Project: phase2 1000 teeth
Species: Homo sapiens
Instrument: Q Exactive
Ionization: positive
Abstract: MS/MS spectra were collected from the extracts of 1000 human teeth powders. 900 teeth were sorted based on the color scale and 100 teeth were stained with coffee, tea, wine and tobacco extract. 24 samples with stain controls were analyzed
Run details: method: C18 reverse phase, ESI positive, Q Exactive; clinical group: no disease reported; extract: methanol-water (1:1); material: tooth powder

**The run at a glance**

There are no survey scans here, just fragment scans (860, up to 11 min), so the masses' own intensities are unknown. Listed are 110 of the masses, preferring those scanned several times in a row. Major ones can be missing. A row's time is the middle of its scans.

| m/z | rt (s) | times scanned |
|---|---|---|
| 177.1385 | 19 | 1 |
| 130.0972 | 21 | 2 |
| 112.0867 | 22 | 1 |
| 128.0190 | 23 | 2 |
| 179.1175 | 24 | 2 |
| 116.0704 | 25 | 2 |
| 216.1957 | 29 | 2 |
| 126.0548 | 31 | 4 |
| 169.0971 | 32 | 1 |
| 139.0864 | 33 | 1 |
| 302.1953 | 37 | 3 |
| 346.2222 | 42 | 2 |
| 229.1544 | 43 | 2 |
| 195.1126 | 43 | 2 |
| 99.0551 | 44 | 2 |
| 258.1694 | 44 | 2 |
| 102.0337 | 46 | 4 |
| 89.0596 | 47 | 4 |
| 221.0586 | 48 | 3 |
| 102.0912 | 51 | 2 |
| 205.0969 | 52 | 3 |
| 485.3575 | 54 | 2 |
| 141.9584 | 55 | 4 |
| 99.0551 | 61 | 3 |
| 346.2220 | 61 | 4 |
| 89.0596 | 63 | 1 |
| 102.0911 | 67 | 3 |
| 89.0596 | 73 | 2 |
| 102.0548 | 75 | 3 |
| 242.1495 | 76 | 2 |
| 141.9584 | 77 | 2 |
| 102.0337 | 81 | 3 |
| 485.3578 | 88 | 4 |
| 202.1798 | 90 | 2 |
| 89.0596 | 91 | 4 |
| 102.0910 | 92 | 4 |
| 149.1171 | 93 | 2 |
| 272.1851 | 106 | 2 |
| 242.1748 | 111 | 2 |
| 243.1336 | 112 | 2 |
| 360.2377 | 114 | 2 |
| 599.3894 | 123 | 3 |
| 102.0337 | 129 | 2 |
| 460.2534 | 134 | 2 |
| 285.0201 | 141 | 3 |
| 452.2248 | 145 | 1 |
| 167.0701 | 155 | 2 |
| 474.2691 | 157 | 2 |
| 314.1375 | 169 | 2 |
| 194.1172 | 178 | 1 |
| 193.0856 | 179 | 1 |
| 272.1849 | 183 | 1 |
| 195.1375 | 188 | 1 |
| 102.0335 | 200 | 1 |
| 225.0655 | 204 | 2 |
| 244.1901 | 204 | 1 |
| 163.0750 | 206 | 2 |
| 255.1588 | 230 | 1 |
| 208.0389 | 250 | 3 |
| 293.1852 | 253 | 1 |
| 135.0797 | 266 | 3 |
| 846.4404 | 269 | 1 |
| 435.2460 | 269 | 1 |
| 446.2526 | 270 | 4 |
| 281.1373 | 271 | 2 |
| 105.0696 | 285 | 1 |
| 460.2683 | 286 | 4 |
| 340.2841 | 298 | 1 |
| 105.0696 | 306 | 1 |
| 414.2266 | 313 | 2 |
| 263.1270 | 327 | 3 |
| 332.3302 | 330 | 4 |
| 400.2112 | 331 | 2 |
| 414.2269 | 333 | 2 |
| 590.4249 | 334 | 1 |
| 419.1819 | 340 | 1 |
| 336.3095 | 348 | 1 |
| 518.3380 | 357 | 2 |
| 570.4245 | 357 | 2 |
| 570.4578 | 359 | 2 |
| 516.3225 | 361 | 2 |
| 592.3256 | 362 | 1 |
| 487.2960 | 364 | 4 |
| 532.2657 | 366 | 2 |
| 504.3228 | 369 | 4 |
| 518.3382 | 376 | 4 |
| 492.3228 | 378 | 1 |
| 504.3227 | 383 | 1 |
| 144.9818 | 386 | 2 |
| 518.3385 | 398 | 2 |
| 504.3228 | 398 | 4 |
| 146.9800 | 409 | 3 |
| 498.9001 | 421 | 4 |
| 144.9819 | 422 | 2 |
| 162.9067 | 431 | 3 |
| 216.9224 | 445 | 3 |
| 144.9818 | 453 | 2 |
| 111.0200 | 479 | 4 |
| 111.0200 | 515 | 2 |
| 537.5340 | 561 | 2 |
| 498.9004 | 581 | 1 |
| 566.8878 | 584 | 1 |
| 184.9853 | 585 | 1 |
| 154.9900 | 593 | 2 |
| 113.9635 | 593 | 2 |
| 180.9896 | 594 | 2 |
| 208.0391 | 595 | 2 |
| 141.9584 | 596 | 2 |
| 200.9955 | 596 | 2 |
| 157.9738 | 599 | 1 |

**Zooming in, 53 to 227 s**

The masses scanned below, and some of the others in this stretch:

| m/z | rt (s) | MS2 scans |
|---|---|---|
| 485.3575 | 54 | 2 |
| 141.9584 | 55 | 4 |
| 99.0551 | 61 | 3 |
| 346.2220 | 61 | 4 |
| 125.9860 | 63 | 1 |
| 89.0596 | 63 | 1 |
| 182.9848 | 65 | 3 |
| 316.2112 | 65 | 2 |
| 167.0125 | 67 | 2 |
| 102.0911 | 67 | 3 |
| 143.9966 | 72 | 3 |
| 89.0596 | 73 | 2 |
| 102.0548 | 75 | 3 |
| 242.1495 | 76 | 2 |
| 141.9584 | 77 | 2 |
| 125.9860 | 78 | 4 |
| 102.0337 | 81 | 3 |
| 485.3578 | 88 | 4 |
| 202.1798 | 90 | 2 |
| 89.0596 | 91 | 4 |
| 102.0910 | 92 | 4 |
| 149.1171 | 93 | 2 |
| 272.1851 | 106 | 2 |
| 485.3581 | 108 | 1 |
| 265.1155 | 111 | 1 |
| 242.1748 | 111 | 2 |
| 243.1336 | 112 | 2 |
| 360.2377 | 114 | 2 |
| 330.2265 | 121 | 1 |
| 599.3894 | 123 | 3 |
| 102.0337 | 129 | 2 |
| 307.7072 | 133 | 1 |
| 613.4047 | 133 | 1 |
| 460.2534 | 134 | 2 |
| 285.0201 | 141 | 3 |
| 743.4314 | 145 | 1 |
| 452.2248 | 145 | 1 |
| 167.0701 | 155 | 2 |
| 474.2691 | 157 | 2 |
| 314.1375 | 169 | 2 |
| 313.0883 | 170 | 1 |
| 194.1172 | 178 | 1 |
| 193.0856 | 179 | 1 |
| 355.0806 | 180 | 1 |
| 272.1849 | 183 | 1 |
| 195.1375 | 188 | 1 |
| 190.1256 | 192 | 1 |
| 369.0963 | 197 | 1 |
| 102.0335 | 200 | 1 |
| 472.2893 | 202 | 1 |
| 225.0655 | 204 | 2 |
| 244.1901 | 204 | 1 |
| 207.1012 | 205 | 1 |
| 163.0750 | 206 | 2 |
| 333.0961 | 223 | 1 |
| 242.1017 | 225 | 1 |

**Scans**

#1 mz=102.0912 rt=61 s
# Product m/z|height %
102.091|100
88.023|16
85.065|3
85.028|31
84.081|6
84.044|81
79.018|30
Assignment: The ion is C5H12NO+.

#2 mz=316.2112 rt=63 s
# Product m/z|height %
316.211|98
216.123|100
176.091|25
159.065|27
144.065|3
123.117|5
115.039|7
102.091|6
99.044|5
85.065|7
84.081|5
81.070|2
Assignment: [M+H]+ of C16H29NO5; best candidate, uncertain: COC(=O)CCC(=O)OCCN1C(C)(C)CC(O)CC1(C)C. (p = 0.66).
Possible structures for C16H29NO5 [M+H]+ (probability): COC(=O)CCC(=O)OCCN1C(C)(C)CC(O)CC1(C)C: 0.66; C=C(CC(=O)OC)OOCCN1C(C)(C)CC(O)CC1(C)C: 0.06; COC(=O)CCC(=O)OCCN1C(C)(C)CCC(O)C1(C)C: 0.03; not listed: 0.25

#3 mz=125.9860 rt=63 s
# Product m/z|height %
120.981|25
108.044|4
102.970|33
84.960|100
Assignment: Probably not a sample metabolite as such: calcium adduct ion, CaC3H4NO2+. (p = 0.65)

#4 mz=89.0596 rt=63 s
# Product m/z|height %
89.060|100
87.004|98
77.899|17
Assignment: The ion is C4H9O2+. A better scan would help confirm this.

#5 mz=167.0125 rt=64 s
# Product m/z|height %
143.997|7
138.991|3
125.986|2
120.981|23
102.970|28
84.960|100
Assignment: Reads as inorganic or metal-containing ion. (p = 0.80)

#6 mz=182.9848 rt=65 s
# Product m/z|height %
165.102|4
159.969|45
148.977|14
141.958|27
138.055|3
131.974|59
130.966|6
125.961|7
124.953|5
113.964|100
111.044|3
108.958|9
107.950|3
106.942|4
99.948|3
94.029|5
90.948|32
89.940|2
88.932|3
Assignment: Probably not a sample metabolite as such: iron adduct ion, FeC5H7N2O2+. (p = 0.91)

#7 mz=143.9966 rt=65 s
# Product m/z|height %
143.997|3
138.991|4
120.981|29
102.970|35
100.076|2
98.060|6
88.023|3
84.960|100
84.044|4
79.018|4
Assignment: Probably not a sample metabolite as such: calcium adduct ion, CaC3H6NO3+. (p = 0.58)

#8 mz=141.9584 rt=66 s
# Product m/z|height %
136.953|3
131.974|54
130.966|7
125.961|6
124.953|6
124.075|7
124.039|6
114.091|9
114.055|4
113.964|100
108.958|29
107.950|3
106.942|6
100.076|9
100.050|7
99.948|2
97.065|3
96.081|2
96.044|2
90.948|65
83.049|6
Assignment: Probably not a sample metabolite as such: iron adduct ion, FeC3H4NO2+. (p = 0.97)

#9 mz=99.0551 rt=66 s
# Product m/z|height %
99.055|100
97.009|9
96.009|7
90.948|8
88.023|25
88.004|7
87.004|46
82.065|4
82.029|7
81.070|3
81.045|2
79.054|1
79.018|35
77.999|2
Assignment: The ion is C4H7N2O+. A better scan would help confirm this.

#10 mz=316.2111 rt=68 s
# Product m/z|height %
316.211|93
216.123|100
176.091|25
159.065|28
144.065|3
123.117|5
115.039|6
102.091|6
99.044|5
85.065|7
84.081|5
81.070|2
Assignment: [M+H]+ of C16H29NO5; best candidate, uncertain: COC(=O)CCC(=O)OCCN1C(C)(C)CC(O)CC1(C)C. (p = 0.66).
Possible structures for C16H29NO5 [M+H]+ (probability): COC(=O)CCC(=O)OCCN1C(C)(C)CC(O)CC1(C)C: 0.66; C=C(CC(=O)OC)OOCCN1C(C)(C)CC(O)CC1(C)C: 0.06; COC(=O)CCC(=O)OCCN1C(C)(C)CCC(O)C1(C)C: 0.03; not listed: 0.25

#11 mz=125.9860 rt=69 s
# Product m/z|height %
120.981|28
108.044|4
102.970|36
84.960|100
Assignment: Probably not a sample metabolite as such: calcium adduct ion, CaC3H4NO2+. (p = 0.65)

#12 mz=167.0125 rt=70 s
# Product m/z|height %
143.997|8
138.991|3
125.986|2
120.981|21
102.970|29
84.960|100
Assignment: Reads as inorganic or metal-containing ion. (p = 0.80)

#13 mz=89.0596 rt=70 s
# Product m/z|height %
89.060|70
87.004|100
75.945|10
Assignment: Tentative composition C4H9O2+. A better scan would help confirm this.

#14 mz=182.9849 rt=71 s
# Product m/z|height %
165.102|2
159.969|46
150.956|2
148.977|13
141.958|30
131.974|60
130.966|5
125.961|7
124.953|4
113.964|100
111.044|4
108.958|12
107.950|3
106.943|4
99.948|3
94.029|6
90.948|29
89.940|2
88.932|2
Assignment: Probably not a sample metabolite as such: iron adduct ion, FeC5H7N2O2+. (p = 0.91)

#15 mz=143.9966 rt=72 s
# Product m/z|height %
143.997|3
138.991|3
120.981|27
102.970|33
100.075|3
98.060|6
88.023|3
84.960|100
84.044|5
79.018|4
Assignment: Probably not a sample metabolite as such: calcium adduct ion, CaC3H6NO3+. (p = 0.58)

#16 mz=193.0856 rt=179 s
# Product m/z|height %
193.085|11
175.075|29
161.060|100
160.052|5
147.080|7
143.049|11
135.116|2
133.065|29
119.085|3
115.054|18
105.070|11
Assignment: The ion is C11H13O3+. (p = 1.00)

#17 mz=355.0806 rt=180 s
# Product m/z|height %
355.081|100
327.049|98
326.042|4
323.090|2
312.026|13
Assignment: Likely formula C19H14O7 ([M+H]+, ion C19H15O7+). (p = 0.76)

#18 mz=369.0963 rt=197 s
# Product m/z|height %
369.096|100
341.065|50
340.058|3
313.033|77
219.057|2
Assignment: The ion is C20H17O7+. (p = 0.97)

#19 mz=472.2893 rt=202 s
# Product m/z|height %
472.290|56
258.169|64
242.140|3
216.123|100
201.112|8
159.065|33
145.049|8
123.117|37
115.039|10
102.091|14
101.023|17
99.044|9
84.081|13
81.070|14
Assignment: The ion is best explained as C24H42NO8+.

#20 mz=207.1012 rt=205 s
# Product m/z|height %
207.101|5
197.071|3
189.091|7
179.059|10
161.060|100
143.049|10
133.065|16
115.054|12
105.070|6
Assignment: The ion is C12H15O3+. (p = 1.00)

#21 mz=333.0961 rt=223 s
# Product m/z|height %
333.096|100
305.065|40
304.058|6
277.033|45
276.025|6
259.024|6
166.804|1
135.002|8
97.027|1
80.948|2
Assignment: Tentative composition C17H17O7+. (p = 0.53)

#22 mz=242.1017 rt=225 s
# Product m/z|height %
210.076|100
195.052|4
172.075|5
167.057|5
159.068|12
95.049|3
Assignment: Likely formula C11H15NO5 ([M+H]+, ion C11H16NO5+). (p = 0.95).
Possible structures for C11H15NO5 [M+H]+ (probability): Methyl 2-amino-3,4,5-trimethoxybenzoate, COC(=O)c1cc(OC)c(OC)c(OC)c1N: 0.48; methyl 6-amino-2,3,4-trimethoxybenzoate, COC(=O)c1c(N)cc(OC)c(OC)c1OC: 0.04; not listed: 0.48

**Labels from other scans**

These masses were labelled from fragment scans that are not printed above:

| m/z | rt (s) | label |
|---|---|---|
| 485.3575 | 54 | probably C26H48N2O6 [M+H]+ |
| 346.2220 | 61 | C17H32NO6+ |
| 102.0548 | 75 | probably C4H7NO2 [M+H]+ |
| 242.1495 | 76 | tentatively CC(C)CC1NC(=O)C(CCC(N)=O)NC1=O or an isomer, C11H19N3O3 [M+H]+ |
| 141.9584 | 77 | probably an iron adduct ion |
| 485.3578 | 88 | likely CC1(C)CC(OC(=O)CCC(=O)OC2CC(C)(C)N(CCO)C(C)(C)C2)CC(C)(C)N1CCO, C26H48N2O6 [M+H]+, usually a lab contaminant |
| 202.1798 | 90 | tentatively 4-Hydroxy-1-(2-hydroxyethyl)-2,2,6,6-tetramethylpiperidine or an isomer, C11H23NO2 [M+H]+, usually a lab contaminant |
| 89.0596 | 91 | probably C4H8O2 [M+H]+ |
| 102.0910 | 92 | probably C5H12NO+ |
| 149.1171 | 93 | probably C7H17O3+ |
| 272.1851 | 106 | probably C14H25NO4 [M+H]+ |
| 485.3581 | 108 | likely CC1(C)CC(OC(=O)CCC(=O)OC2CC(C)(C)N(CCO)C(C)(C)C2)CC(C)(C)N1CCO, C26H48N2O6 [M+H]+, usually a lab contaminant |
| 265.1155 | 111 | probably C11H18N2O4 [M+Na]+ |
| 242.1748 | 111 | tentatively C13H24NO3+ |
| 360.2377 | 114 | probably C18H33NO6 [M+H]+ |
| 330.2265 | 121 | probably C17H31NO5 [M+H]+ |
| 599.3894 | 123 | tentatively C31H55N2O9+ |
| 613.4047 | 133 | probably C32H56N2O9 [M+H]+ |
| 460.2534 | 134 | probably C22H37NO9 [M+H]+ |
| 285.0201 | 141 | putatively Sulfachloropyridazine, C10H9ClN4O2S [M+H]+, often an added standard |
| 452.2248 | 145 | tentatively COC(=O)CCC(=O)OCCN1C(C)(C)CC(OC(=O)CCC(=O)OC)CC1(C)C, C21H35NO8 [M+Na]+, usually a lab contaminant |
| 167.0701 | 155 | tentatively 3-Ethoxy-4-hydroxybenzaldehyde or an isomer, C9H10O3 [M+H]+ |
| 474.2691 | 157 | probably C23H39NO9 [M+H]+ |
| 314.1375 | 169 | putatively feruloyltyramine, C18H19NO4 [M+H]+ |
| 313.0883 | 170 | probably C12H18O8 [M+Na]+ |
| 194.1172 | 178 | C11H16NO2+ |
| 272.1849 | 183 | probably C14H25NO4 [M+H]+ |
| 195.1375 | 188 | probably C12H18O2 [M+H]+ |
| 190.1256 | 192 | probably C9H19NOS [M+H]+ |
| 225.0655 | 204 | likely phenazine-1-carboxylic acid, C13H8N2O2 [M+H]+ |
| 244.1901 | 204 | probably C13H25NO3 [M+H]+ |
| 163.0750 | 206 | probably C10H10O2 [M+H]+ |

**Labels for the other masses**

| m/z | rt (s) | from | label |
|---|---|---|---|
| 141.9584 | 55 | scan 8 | probably an iron adduct ion |
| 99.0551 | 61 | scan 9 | probably C4H7N2O+ |
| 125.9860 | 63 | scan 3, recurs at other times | probably a calcium adduct ion (perhaps background, or a peak's tail) |
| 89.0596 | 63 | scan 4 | probably C4H9O2+ |
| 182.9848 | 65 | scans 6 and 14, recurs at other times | probably an iron adduct ion (perhaps background, or a peak's tail) |
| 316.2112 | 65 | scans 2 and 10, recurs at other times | tentatively COC(=O)CCC(=O)OCCN1C(C)(C)CC(O)CC1(C)C, C16H29NO5 [M+H]+, usually a lab contaminant (perhaps background, or a peak's tail) |
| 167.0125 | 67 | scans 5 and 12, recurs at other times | probably an inorganic or metal-containing ion (perhaps background, or a peak's tail) |
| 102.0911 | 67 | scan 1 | probably C5H12NO+ |
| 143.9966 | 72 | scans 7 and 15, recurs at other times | probably a calcium adduct ion (perhaps background, or a peak's tail) |
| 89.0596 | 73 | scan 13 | tentatively C4H9O2+ |
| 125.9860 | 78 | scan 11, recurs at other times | probably a calcium adduct ion (perhaps background, or a peak's tail) |
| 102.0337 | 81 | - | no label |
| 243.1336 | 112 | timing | probably [M+H]+ of the molecule that gives 265.1155 (C11H18N2O4) |
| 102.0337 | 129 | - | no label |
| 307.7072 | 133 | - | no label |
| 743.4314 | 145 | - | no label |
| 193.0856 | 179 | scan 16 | C11H13O3+ |
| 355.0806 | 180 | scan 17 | probably C19H14O7 [M+H]+ |
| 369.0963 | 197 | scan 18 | C20H17O7+ |
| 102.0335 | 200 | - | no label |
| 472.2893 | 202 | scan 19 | C24H42NO8+ |
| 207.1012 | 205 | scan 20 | C12H15O3+ |
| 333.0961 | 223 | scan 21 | tentatively C17H17O7+ |
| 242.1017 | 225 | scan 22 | probably C11H15NO5 [M+H]+ |

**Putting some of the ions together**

- At 111 s, 2 masses probably come from one molecule, C11H18N2O4: 265.1155 [M+Na]+ and 243.1336 [M+H]+.